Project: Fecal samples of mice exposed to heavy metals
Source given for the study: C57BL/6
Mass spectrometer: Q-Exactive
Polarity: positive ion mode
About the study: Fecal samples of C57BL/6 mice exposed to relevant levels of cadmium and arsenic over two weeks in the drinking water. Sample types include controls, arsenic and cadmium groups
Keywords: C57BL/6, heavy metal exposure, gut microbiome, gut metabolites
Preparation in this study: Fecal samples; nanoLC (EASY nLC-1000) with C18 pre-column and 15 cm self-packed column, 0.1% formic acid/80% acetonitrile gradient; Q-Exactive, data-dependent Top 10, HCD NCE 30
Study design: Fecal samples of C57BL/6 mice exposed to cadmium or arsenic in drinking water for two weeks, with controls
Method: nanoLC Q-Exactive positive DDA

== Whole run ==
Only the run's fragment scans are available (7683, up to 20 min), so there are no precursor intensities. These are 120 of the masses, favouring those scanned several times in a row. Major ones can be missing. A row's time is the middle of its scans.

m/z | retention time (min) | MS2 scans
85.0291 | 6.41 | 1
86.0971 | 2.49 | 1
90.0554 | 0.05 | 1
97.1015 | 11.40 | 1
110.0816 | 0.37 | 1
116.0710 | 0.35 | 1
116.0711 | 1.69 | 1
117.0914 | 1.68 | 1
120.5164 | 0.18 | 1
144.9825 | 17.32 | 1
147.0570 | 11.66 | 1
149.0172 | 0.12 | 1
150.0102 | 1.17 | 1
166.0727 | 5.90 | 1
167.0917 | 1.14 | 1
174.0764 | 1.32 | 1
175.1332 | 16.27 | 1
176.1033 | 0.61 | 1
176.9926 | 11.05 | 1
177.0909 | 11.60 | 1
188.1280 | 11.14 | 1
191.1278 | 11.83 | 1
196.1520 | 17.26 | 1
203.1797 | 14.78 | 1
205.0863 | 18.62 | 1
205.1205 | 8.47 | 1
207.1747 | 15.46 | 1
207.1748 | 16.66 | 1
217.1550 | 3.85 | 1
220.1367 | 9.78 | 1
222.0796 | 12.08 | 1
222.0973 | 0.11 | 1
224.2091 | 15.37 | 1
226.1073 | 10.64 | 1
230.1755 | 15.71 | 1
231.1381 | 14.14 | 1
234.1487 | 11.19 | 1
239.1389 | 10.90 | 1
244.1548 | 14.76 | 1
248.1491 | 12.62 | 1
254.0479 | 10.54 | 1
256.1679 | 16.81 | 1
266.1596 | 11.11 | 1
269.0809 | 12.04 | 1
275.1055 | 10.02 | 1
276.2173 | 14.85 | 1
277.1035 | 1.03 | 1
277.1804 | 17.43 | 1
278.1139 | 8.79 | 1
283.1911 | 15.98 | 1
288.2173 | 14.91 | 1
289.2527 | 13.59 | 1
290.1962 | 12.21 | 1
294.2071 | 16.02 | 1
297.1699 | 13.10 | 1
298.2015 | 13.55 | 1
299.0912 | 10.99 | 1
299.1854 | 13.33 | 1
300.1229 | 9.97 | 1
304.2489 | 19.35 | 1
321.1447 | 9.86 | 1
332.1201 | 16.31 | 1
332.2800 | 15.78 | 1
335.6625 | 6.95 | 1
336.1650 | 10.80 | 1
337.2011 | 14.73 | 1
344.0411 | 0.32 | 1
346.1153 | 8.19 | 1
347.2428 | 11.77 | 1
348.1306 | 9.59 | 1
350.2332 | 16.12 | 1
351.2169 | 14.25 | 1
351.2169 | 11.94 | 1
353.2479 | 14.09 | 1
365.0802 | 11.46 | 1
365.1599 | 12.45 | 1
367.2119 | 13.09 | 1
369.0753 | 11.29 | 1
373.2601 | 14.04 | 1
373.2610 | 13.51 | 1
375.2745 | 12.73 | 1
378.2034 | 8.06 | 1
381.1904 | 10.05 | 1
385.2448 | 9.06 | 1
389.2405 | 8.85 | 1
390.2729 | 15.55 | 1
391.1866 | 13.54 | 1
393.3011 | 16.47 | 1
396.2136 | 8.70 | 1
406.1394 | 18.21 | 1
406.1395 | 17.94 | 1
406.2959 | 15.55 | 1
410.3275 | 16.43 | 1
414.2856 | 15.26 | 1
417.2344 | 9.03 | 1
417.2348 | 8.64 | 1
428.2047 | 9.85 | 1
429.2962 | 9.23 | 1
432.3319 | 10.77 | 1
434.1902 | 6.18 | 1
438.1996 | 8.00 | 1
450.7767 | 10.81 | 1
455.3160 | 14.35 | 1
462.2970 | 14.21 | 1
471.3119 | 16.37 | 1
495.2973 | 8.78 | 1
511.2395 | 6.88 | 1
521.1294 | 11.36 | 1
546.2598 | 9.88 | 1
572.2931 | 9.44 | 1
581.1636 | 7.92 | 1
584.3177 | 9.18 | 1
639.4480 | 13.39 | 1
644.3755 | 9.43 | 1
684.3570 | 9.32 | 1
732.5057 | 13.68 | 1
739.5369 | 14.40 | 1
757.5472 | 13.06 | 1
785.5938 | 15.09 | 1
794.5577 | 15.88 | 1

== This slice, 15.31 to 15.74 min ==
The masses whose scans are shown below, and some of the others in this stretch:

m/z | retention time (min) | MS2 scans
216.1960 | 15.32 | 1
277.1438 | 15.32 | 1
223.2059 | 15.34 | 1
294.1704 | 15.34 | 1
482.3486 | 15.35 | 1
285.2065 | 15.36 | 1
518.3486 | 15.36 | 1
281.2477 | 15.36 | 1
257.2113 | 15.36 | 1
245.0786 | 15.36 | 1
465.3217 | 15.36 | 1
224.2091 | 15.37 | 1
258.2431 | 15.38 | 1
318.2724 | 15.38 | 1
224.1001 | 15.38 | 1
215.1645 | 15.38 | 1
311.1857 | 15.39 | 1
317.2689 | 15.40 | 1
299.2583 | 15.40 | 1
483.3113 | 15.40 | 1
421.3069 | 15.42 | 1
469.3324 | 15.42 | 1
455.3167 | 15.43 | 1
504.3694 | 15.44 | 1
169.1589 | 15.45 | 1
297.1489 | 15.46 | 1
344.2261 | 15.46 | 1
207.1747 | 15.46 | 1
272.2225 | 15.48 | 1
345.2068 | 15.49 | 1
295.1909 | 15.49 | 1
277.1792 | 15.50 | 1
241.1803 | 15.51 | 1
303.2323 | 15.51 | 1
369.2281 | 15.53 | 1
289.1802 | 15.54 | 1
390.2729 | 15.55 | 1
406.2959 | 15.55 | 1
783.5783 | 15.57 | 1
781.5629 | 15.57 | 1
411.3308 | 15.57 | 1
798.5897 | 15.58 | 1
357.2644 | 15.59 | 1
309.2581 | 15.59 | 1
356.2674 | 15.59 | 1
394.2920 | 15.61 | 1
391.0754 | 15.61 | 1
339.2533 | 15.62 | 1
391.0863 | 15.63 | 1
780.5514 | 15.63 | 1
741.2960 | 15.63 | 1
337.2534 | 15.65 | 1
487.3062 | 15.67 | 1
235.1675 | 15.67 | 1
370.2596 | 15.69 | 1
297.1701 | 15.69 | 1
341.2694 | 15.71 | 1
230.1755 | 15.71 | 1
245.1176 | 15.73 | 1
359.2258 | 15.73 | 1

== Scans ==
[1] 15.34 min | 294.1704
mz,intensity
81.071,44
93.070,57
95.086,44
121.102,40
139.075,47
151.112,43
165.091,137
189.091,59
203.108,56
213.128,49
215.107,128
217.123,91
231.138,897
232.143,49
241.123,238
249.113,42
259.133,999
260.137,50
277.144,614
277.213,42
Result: Likely formula C16H20O4 ([M+NH4]+, ion C16H24NO4+).
Peak formulas, by exact mass:
- 81.071 C6H9+
- 93.070 C7H9+
- 95.086 C7H11+
- 121.102 C9H13+
- 139.075 C8H11O2+
- 151.112 C10H15O+
- 165.091 C10H13O2+
- 189.091 C12H13O2+
- 203.108 C13H15O2+
- 213.128 C15H17O+
- 215.107 C14H15O2+
- 217.123 C14H17O2+
- 231.138 C15H19O2+
- 241.123 C16H17O2+
- 249.113 C14H17O4+
- 259.133 C16H19O3+
- 277.144 C16H21O4+
Candidates for C16H20O4 [M+NH4]+, with the chance of each:
- CC1=C(C)C(=O)C(CCC2(C)CCC(=O)O2)=C(C)C1=O 26%
- other 74%

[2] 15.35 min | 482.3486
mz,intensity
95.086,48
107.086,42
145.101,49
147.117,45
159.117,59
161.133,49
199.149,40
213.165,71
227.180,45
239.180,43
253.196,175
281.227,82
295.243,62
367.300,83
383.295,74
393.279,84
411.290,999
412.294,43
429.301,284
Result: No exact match. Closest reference: trihydroxycholestanoic acid, CC(CCCC(C)C1CCC2C3C(O)CC4CC(O)CCC4(C)C3CC(O)C12C)C(=O)O ([M+NH4]+ 468.3684), shifted by +13.9793 (+O -H2). 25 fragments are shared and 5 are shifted. So [M+NH4]+ of C27H44O6. Most simply CH2 oxidized to a carbonyl, position undetermined. Treat the relationship as a lead only.
Peak formulas, by exact mass:
- 95.086 C7H11+
- 107.086 C8H11+
- 145.101 C11H13+
- 147.117 C11H15+
- 159.117 C12H15+
- 161.133 C12H17+
- 199.149 C15H19+
- 213.165 C16H21+
- 227.180 C17H23+
- 253.196 C19H25+
- 393.279 C27H37O2+
- 411.290 C27H39O3+
- 429.301 C27H41O4+

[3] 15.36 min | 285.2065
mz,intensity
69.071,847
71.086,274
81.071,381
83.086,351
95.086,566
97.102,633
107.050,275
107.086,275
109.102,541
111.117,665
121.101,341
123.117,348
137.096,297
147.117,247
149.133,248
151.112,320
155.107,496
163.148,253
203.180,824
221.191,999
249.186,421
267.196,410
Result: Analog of Dodecanedioic acid (O=C(O)CCCCCCCCCCC(=O)O); mass difference +54.0470, +C4H6. 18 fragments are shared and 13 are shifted. Likely C16H28O4, observed as [M+H]+. Treat the relationship as a lead only.
Peak formulas, by exact mass:
- 69.071 C5H9+
- 71.086 C5H11+
- 81.071 C6H9+
- 83.086 C6H11+
- 95.086 C7H11+
- 97.102 C7H13+
- 107.086 C8H11+
- 109.102 C8H13+
- 111.117 C8H15+
- 121.101 C9H13+
- 123.117 C9H15+
- 137.096 C9H13O+
- 147.117 C11H15+
- 149.133 C11H17+
- 151.112 C10H15O+
- 155.107 C9H15O2+
- 163.148 C12H19+
- 203.180 C15H23+
- 221.191 C15H25O+
- 249.186 C16H25O2+
- 267.196 C16H27O3+

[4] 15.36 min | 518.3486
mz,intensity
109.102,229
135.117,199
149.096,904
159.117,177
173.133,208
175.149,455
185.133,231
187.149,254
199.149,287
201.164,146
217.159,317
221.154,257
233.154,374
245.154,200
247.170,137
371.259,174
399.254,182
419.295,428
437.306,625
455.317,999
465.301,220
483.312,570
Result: Composition C30H48NO6+; not identified further.
Peak formulas, by exact mass:
- 109.102 C8H13+
- 135.117 C10H15+
- 149.096 C10H13O+
- 159.117 C12H15+
- 173.133 C13H17+
- 175.149 C13H19+
- 185.133 C14H17+
- 187.149 C14H19+
- 199.149 C15H19+
- 201.164 C15H21+
- 217.159 C15H21O+
- 221.154 C14H21O2+
- 233.154 C15H21O2+
- 245.154 C16H21O2+
- 247.170 C16H23O2+
- 371.259 C24H35O3+
- 399.254 C25H35O4+
- 419.295 C29H39O2+
- 437.306 C29H41O3+
- 455.317 C29H43O4+
- 465.301 C30H41O4+
- 483.312 C30H43O5+

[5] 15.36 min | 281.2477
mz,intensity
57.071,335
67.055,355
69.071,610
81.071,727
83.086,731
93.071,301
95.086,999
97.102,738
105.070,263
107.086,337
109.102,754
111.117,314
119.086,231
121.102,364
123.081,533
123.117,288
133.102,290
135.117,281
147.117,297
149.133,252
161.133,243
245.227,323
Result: Composition C18H33O2+; not identified further. Class: Fatty Acyls.
Peak formulas, by exact mass:
- 57.071 C4H9+
- 67.055 C5H7+
- 69.071 C5H9+
- 81.071 C6H9+
- 83.086 C6H11+
- 93.071 C7H9+
- 95.086 C7H11+
- 97.102 C7H13+
- 105.070 C8H9+
- 107.086 C8H11+
- 109.102 C8H13+
- 111.117 C8H15+
- 119.086 C9H11+
- 121.102 C9H13+
- 123.081 C8H11O+
- 123.117 C9H15+
- 133.102 C10H13+
- 135.117 C10H15+
- 147.117 C11H15+
- 149.133 C11H17+
- 245.227 C18H29+

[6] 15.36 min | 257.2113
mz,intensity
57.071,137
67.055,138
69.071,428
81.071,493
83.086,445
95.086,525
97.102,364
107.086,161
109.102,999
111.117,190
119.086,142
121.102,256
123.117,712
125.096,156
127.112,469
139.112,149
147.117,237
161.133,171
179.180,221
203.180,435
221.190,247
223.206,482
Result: Likely formula C15H28O3 ([M+H]+, ion C15H29O3+).
Peak formulas, by exact mass:
- 57.071 C4H9+
- 67.055 C5H7+
- 69.071 C5H9+
- 81.071 C6H9+
- 83.086 C6H11+
- 95.086 C7H11+
- 97.102 C7H13+
- 107.086 C8H11+
- 109.102 C8H13+
- 111.117 C8H15+
- 119.086 C9H11+
- 121.102 C9H13+
- 123.117 C9H15+
- 125.096 C8H13O+
- 127.112 C8H15O+
- 139.112 C9H15O+
- 161.133 C12H17+
- 179.180 C13H23+
- 203.180 C15H23+
- 221.190 C15H25O+

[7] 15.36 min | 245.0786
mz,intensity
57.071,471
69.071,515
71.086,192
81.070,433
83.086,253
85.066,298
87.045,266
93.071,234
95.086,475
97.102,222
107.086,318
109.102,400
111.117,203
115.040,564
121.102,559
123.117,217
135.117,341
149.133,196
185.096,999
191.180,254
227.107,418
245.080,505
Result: Best ion formula, uncertain: C12H14NaO4+.
Peak formulas, by exact mass:
- 57.071 C4H9+
- 69.071 C5H9+
- 71.086 C5H11+
- 81.070 C6H9+
- 83.086 C6H11+
- 85.066 C5H9O+
- 87.045 C4H7O2+
- 93.071 C7H9+
- 95.086 C7H11+
- 107.086 C8H11+
- 109.102 C8H13+
- 115.040 C5H7O3+
- 121.102 C9H13+
- 245.080 C12H14NaO4+ precursor

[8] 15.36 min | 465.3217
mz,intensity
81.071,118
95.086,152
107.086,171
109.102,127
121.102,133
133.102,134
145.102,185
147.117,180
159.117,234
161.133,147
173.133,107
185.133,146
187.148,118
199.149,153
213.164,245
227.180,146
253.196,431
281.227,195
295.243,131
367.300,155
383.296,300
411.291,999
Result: Appears at about the same time as scan 2, and together they fit one molecule, C27H44O6, as [M+NH4]+ there and [M+H]+ here. So this ion is probably C27H45O6+.
Peak formulas, by exact mass:
- 95.086 C7H11+
- 107.086 C8H11+
- 109.102 C8H13+
- 121.102 C9H13+
- 133.102 C10H13+
- 145.102 C11H13+
- 147.117 C11H15+
- 159.117 C12H15+
- 161.133 C12H17+
- 173.133 C13H17+
- 185.133 C14H17+
- 187.148 C14H19+
- 199.149 C15H19+
- 213.164 C16H21+
- 227.180 C17H23+
- 253.196 C19H25+
- 367.300 C26H39O+
- 411.291 C27H39O3+

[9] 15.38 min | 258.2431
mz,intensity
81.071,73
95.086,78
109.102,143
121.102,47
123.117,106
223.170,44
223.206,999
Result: Likely formula C15H28O2 ([M+NH4]+, ion C15H32NO2+).
Peak formulas, by exact mass:
- 81.071 C6H9+
- 95.086 C7H11+
- 109.102 C8H13+
- 121.102 C9H13+
- 123.117 C9H15+
- 223.206 C15H27O+

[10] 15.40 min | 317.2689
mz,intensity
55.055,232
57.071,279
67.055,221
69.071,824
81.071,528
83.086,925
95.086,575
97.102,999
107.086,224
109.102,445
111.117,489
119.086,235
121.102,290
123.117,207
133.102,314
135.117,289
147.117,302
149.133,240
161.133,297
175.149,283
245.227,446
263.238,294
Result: [M+H]+ of C18H36O4; probably 9,10-Dihydroxystearic acid, CCCCCCCCC(O)C(O)CCCCCCCC(=O)O or a near isomer. Class: Fatty Acyls.
Peak formulas, by exact mass:
- 55.055 C4H7+
- 57.071 C4H9+
- 67.055 C5H7+
- 69.071 C5H9+
- 81.071 C6H9+
- 83.086 C6H11+
- 95.086 C7H11+
- 97.102 C7H13+
- 107.086 C8H11+
- 109.102 C8H13+
- 111.117 C8H15+
- 119.086 C9H11+
- 121.102 C9H13+
- 123.117 C9H15+
- 133.102 C10H13+
- 135.117 C10H15+
- 147.117 C11H15+
- 149.133 C11H17+
- 161.133 C12H17+
- 245.227 C18H29+
- 263.238 C18H31O+

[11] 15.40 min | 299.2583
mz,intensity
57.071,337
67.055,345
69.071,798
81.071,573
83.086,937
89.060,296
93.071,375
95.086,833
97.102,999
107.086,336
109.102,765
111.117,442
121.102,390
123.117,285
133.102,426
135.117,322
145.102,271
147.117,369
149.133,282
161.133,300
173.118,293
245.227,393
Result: Appears at about the same time as scan 10, and the two masses fit one molecule, C18H36O4, as [M+H]+ there and [M+H-H2O]+ here. That would make the ion C18H35O3+.
Peak formulas, by exact mass:
- 57.071 C4H9+
- 67.055 C5H7+
- 69.071 C5H9+
- 81.071 C6H9+
- 83.086 C6H11+
- 93.071 C7H9+
- 95.086 C7H11+
- 97.102 C7H13+
- 107.086 C8H11+
- 109.102 C8H13+
- 111.117 C8H15+
- 121.102 C9H13+
- 123.117 C9H15+
- 133.102 C10H13+
- 135.117 C10H15+
- 145.102 C11H13+
- 147.117 C11H15+
- 149.133 C11H17+
- 161.133 C12H17+
- 173.118 C9H17O3+
- 245.227 C18H29+

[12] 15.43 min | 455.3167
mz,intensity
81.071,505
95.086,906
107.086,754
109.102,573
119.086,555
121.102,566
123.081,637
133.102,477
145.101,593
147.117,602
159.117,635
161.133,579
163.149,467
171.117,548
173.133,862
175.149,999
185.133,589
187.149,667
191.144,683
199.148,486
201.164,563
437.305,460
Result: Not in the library, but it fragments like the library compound (C=C(C)C1CCC2(C(=O)O)CCC3(C)C(CCC4C5(C)CCC(=O)C(C)(C)C5C(O)CC43C)C12) offset by -16.0313 = -CH4. (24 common, 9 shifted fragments) Formula C29H42O4, [M+H]+. The formula is firmer than the structure.
Peak formulas, by exact mass:
- 81.071 C6H9+
- 95.086 C7H11+
- 107.086 C8H11+
- 109.102 C8H13+
- 119.086 C9H11+
- 121.102 C9H13+
- 133.102 C10H13+
- 145.101 C11H13+
- 147.117 C11H15+
- 159.117 C12H15+
- 161.133 C12H17+
- 163.149 C12H19+
- 171.117 C13H15+
- 173.133 C13H17+
- 175.149 C13H19+
- 185.133 C14H17+
- 187.149 C14H19+
- 201.164 C15H21+

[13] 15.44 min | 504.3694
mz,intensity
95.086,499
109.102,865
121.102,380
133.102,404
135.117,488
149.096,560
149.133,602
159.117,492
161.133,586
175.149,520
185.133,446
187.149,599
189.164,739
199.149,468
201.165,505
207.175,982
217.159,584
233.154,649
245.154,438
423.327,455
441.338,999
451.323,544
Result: Composition C30H50NO5+; not identified further.
Peak formulas, by exact mass:
- 95.086 C7H11+
- 109.102 C8H13+
- 121.102 C9H13+
- 133.102 C10H13+
- 135.117 C10H15+
- 149.096 C10H13O+
- 149.133 C11H17+
- 159.117 C12H15+
- 161.133 C12H17+
- 175.149 C13H19+
- 185.133 C14H17+
- 187.149 C14H19+
- 189.164 C14H21+
- 199.149 C15H19+
- 201.165 C15H21+
- 207.175 C14H23O+
- 217.159 C15H21O+
- 233.154 C15H21O2+
- 245.154 C16H21O2+
- 423.327 C29H43O2+
- 441.338 C29H45O3+
- 451.323 C30H43O3+

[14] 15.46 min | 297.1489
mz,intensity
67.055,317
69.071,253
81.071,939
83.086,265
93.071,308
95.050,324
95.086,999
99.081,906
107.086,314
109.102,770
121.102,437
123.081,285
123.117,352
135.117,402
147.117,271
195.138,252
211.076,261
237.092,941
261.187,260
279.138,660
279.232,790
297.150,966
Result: Composition C19H21O3+; not identified further.
Peak formulas, by exact mass:
- 67.055 C5H7+
- 69.071 C5H9+
- 81.071 C6H9+
- 83.086 C6H11+
- 93.071 C7H9+
- 95.050 C6H7O+
- 95.086 C7H11+
- 99.081 C6H11O+
- 107.086 C8H11+
- 109.102 C8H13+
- 121.102 C9H13+
- 123.081 C8H11O+
- 123.117 C9H15+
- 135.117 C10H15+
- 147.117 C11H15+
- 211.076 C14H11O2+
- 237.092 C16H13O2+
- 279.138 C19H19O2+
- 297.150 C19H21O3+ precursor

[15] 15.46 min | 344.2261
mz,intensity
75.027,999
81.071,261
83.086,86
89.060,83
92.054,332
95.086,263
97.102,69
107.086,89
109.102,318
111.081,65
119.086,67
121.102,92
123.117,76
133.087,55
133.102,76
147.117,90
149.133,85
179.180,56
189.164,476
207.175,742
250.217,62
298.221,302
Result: Likely formula C18H33NO3S ([M+H]+, ion C18H34NO3S+).
Peak formulas, by exact mass:
- 75.027 C3H7S+
- 81.071 C6H9+
- 83.086 C6H11+
- 92.054 C3H10NS+
- 95.086 C7H11+
- 97.102 C7H13+
- 107.086 C8H11+
- 109.102 C8H13+
- 111.081 C7H11O+
- 119.086 C9H11+
- 121.102 C9H13+
- 123.117 C9H15+
- 133.102 C10H13+
- 147.117 C11H15+
- 149.133 C11H17+
- 179.180 C13H23+
- 189.164 C14H21+
- 207.175 C14H23O+
- 250.217 C16H28NO+
- 298.221 C17H32NOS+

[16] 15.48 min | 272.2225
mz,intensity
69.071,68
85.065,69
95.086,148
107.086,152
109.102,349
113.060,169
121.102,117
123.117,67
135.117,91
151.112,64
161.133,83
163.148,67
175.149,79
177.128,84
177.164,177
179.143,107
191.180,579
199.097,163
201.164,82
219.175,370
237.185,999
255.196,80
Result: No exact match. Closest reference: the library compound, C=CC(C)(O)CCC=C(C)C1CC=C(C)C(=O)O1 ([M+NH4]+ 268.1907), shifted by +4.0313 (+H4). 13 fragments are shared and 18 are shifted. So [M+NH4]+ of C15H26O3. The scaffold is a hypothesis.
Peak formulas, by exact mass:
- 95.086 C7H11+
- 107.086 C8H11+
- 109.102 C8H13+
- 113.060 C6H9O2+
- 121.102 C9H13+
- 123.117 C9H15+
- 135.117 C10H15+
- 161.133 C12H17+
- 163.148 C12H19+
- 175.149 C13H19+
- 177.128 C12H17O+
- 177.164 C13H21+
- 191.180 C14H23+
- 201.164 C15H21+
- 219.175 C15H23O+
- 237.185 C15H25O2+

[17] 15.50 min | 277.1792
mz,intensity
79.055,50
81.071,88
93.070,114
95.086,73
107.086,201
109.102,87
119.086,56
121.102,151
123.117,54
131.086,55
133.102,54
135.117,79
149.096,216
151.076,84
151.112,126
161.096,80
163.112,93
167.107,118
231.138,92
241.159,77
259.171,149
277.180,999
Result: Composition C17H25O3+; not identified further.
Peak formulas, by exact mass:
- 79.055 C6H7+
- 81.071 C6H9+
- 93.070 C7H9+
- 95.086 C7H11+
- 107.086 C8H11+
- 109.102 C8H13+
- 119.086 C9H11+
- 121.102 C9H13+
- 123.117 C9H15+
- 131.086 C10H11+
- 133.102 C10H13+
- 135.117 C10H15+
- 149.096 C10H13O+
- 151.076 C9H11O2+
- 151.112 C10H15O+
- 161.096 C11H13O+
- 163.112 C11H15O+
- 167.107 C10H15O2+
- 231.138 C15H19O2+
- 241.159 C17H21O+
- 259.171 C17H23O2+
- 277.180 C17H25O3+ precursor

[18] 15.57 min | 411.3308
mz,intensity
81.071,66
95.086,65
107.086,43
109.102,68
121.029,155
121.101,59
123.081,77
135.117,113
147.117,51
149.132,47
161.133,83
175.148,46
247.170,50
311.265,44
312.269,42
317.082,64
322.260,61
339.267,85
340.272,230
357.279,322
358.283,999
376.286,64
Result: Low-mass fragments fit 161.133 C12H17+, 147.117 C11H15+, 135.117 C10H15+, 121.101 C9H13+, 109.102 C8H13+, 95.086 C7H11+, 81.071 C6H9+.

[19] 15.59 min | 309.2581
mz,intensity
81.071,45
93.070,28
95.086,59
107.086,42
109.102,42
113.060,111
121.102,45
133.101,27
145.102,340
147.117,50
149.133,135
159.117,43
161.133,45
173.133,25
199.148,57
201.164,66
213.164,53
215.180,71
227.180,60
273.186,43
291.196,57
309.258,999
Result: Best ion formula, uncertain: C23H33+. This spectrum alone may not be enough to confirm it.
Peak formulas, by exact mass:
- 81.071 C6H9+
- 93.070 C7H9+
- 95.086 C7H11+
- 107.086 C8H11+
- 109.102 C8H13+
- 121.102 C9H13+
- 133.101 C10H13+
- 145.102 C11H13+
- 147.117 C11H15+
- 149.133 C11H17+
- 159.117 C12H15+
- 161.133 C12H17+
- 173.133 C13H17+
- 199.148 C15H19+
- 201.164 C15H21+
- 213.164 C16H21+
- 215.180 C16H23+
- 227.180 C17H23+
- 309.258 C23H33+ precursor

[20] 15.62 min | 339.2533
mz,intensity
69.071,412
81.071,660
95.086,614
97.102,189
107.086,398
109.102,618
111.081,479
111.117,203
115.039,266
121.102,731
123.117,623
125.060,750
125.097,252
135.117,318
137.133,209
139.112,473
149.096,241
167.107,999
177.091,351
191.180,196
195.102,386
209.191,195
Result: Likely formula C20H34O4 ([M+H]+, ion C20H35O4+).
Peak formulas, by exact mass:
- 69.071 C5H9+
- 81.071 C6H9+
- 95.086 C7H11+
- 97.102 C7H13+
- 107.086 C8H11+
- 109.102 C8H13+
- 111.081 C7H11O+
- 111.117 C8H15+
- 115.039 C5H7O3+
- 121.102 C9H13+
- 123.117 C9H15+
- 125.060 C7H9O2+
- 125.097 C8H13O+
- 135.117 C10H15+
- 137.133 C10H17+
- 139.112 C9H15O+
- 149.096 C10H13O+
- 167.107 C10H15O2+
- 177.091 C11H13O2+
- 191.180 C14H23+
- 195.102 C11H15O3+
- 209.191 C14H25O+

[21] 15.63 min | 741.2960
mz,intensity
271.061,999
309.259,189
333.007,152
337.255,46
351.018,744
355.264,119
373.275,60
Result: Ranked ion formulas (unconfirmed): C33H50NaO17+, score 0.18.

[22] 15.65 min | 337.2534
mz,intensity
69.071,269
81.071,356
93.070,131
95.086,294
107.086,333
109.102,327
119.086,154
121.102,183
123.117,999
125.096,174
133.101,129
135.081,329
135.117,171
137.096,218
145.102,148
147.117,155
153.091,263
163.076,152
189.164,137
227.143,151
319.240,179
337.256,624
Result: Composition C24H33O+; not identified further.
Peak formulas, by exact mass:
- 69.071 C5H9+
- 81.071 C6H9+
- 93.070 C7H9+
- 95.086 C7H11+
- 107.086 C8H11+
- 109.102 C8H13+
- 119.086 C9H11+
- 121.102 C9H13+
- 123.117 C9H15+
- 125.096 C8H13O+
- 133.101 C10H13+
- 135.081 C9H11O+
- 135.117 C10H15+
- 137.096 C9H13O+
- 145.102 C11H13+
- 147.117 C11H15+
- 189.164 C14H21+
- 227.143 C16H19O+
- 337.256 C24H33O+ precursor

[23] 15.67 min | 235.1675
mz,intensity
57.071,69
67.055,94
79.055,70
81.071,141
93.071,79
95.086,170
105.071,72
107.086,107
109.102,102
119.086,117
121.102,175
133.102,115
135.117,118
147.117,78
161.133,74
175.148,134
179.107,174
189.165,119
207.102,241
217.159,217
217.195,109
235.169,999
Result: Likely formula C13H24O2 ([M+Na]+, ion C13H24NaO2+). Another ion of the same compound would help confirm this.
Peak formulas, by exact mass:
- 57.071 C4H9+
- 67.055 C5H7+
- 79.055 C6H7+
- 81.071 C6H9+
- 93.071 C7H9+
- 95.086 C7H11+
- 105.071 C8H9+
- 107.086 C8H11+
- 109.102 C8H13+
- 119.086 C9H11+
- 121.102 C9H13+
- 133.102 C10H13+
- 135.117 C10H15+
- 147.117 C11H15+
- 161.133 C12H17+
- 175.148 C13H19+
- 235.169 C13H24NaO2+ precursor

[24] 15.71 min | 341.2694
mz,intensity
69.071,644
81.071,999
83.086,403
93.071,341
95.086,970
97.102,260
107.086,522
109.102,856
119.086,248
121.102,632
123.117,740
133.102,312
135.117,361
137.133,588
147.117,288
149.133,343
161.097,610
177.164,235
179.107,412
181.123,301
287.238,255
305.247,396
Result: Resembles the [M+H]+ spectrum of FA 20:3 (m/z 307.2632); the precursor differs by +H2O2. 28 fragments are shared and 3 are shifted. Ion C20H37O4+, neutral C20H36O4. Treat the relationship as a lead only.
Peak formulas, by exact mass:
- 69.071 C5H9+
- 81.071 C6H9+
- 83.086 C6H11+
- 93.071 C7H9+
- 95.086 C7H11+
- 97.102 C7H13+
- 107.086 C8H11+
- 109.102 C8H13+
- 119.086 C9H11+
- 121.102 C9H13+
- 123.117 C9H15+
- 133.102 C10H13+
- 135.117 C10H15+
- 137.133 C10H17+
- 147.117 C11H15+
- 149.133 C11H17+
- 179.107 C11H15O2+
- 181.123 C11H17O2+

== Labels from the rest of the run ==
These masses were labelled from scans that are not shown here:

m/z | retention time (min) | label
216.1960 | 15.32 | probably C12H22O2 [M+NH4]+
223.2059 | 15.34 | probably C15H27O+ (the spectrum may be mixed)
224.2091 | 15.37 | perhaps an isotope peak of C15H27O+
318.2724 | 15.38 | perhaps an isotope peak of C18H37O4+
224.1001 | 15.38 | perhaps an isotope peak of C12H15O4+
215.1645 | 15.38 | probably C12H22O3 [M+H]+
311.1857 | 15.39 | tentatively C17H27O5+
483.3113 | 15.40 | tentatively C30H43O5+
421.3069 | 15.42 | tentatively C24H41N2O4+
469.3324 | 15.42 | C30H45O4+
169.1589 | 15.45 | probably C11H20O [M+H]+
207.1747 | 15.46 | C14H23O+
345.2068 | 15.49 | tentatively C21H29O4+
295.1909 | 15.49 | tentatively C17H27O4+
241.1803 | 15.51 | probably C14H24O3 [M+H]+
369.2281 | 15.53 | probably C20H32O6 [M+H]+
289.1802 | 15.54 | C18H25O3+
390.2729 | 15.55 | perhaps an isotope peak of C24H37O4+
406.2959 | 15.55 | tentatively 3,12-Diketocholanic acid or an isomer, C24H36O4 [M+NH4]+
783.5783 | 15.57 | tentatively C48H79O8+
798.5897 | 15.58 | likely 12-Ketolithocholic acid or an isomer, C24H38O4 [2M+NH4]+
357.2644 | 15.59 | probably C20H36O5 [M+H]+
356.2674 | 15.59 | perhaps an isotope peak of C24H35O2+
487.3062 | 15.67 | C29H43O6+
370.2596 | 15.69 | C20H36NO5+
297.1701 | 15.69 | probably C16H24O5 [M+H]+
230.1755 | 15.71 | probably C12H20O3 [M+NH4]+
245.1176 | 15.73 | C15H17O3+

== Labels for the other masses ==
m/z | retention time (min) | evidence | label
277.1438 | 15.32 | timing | probably [M+H]+ of the molecule that gives 294.1704 (C16H20O4)
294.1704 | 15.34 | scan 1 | probably C16H20O4 [M+NH4]+
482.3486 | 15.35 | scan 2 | probably C27H44O6 [M+NH4]+
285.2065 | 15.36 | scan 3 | probably C16H28O4 [M+H]+
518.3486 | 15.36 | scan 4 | C30H48NO6+
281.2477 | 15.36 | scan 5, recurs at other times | C18H33O2+ (perhaps background, or a peak's tail)
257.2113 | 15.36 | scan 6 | probably C15H28O3 [M+H]+
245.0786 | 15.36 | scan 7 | tentatively C12H14NaO4+
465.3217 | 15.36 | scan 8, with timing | probably [M+H]+ of the molecule that gives 482.3486 (C27H44O6)
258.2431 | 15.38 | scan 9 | probably C15H28O2 [M+NH4]+
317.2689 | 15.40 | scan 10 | likely 9,10-Dihydroxystearic acid or an isomer, C18H36O4 [M+H]+
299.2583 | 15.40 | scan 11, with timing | probably [M+H-H2O]+ of the molecule that gives 317.2689 (likely 9,10-Dihydroxystearic acid or an isomer)
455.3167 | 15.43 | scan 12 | probably C29H42O4 [M+H]+
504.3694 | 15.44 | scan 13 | C30H50NO5+
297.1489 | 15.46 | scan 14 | C19H21O3+
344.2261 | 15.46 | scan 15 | probably C18H33NO3S [M+H]+
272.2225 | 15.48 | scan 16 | probably C15H26O3 [M+NH4]+
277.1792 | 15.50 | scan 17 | C17H25O3+
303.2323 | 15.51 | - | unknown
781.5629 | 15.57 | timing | probably [2M+H]+ of the molecule that gives 798.5897 (likely 12-Ketolithocholic acid or an isomer)
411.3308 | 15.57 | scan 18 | unknown
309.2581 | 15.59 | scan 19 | tentatively C23H33+
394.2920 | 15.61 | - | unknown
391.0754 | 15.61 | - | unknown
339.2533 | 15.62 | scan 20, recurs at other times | probably C20H34O4 [M+H]+ (perhaps background, or a peak's tail)
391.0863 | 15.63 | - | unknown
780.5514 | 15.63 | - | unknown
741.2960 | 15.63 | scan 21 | unknown
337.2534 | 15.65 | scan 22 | C24H33O+
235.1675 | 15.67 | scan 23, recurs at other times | probably C13H24O2 [M+Na]+ (perhaps background, or a peak's tail)
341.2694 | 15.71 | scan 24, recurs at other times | probably C20H36O4 [M+H]+ (perhaps background, or a peak's tail)
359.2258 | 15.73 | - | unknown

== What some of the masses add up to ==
- At 15.34 min, 2 masses probably come from one molecule, C16H20O4: 294.1704 [M+NH4]+ and 277.1438 [M+H]+.
- At 15.35 min, 2 masses probably come from one molecule, C27H44O6: 482.3486 [M+NH4]+ and 465.3217 [M+H]+.
- At 15.40 min, 2 masses probably come from one molecule, likely 9,10-Dihydroxystearic acid or an isomer (C18H36O4): 317.2689 [M+H]+ and 299.2583 [M+H-H2O]+.
- At 15.58 min, 2 masses probably come from one molecule, likely 12-Ketolithocholic acid or an isomer (C24H38O4): 798.5897 [2M+NH4]+ and 781.5629 [2M+H]+.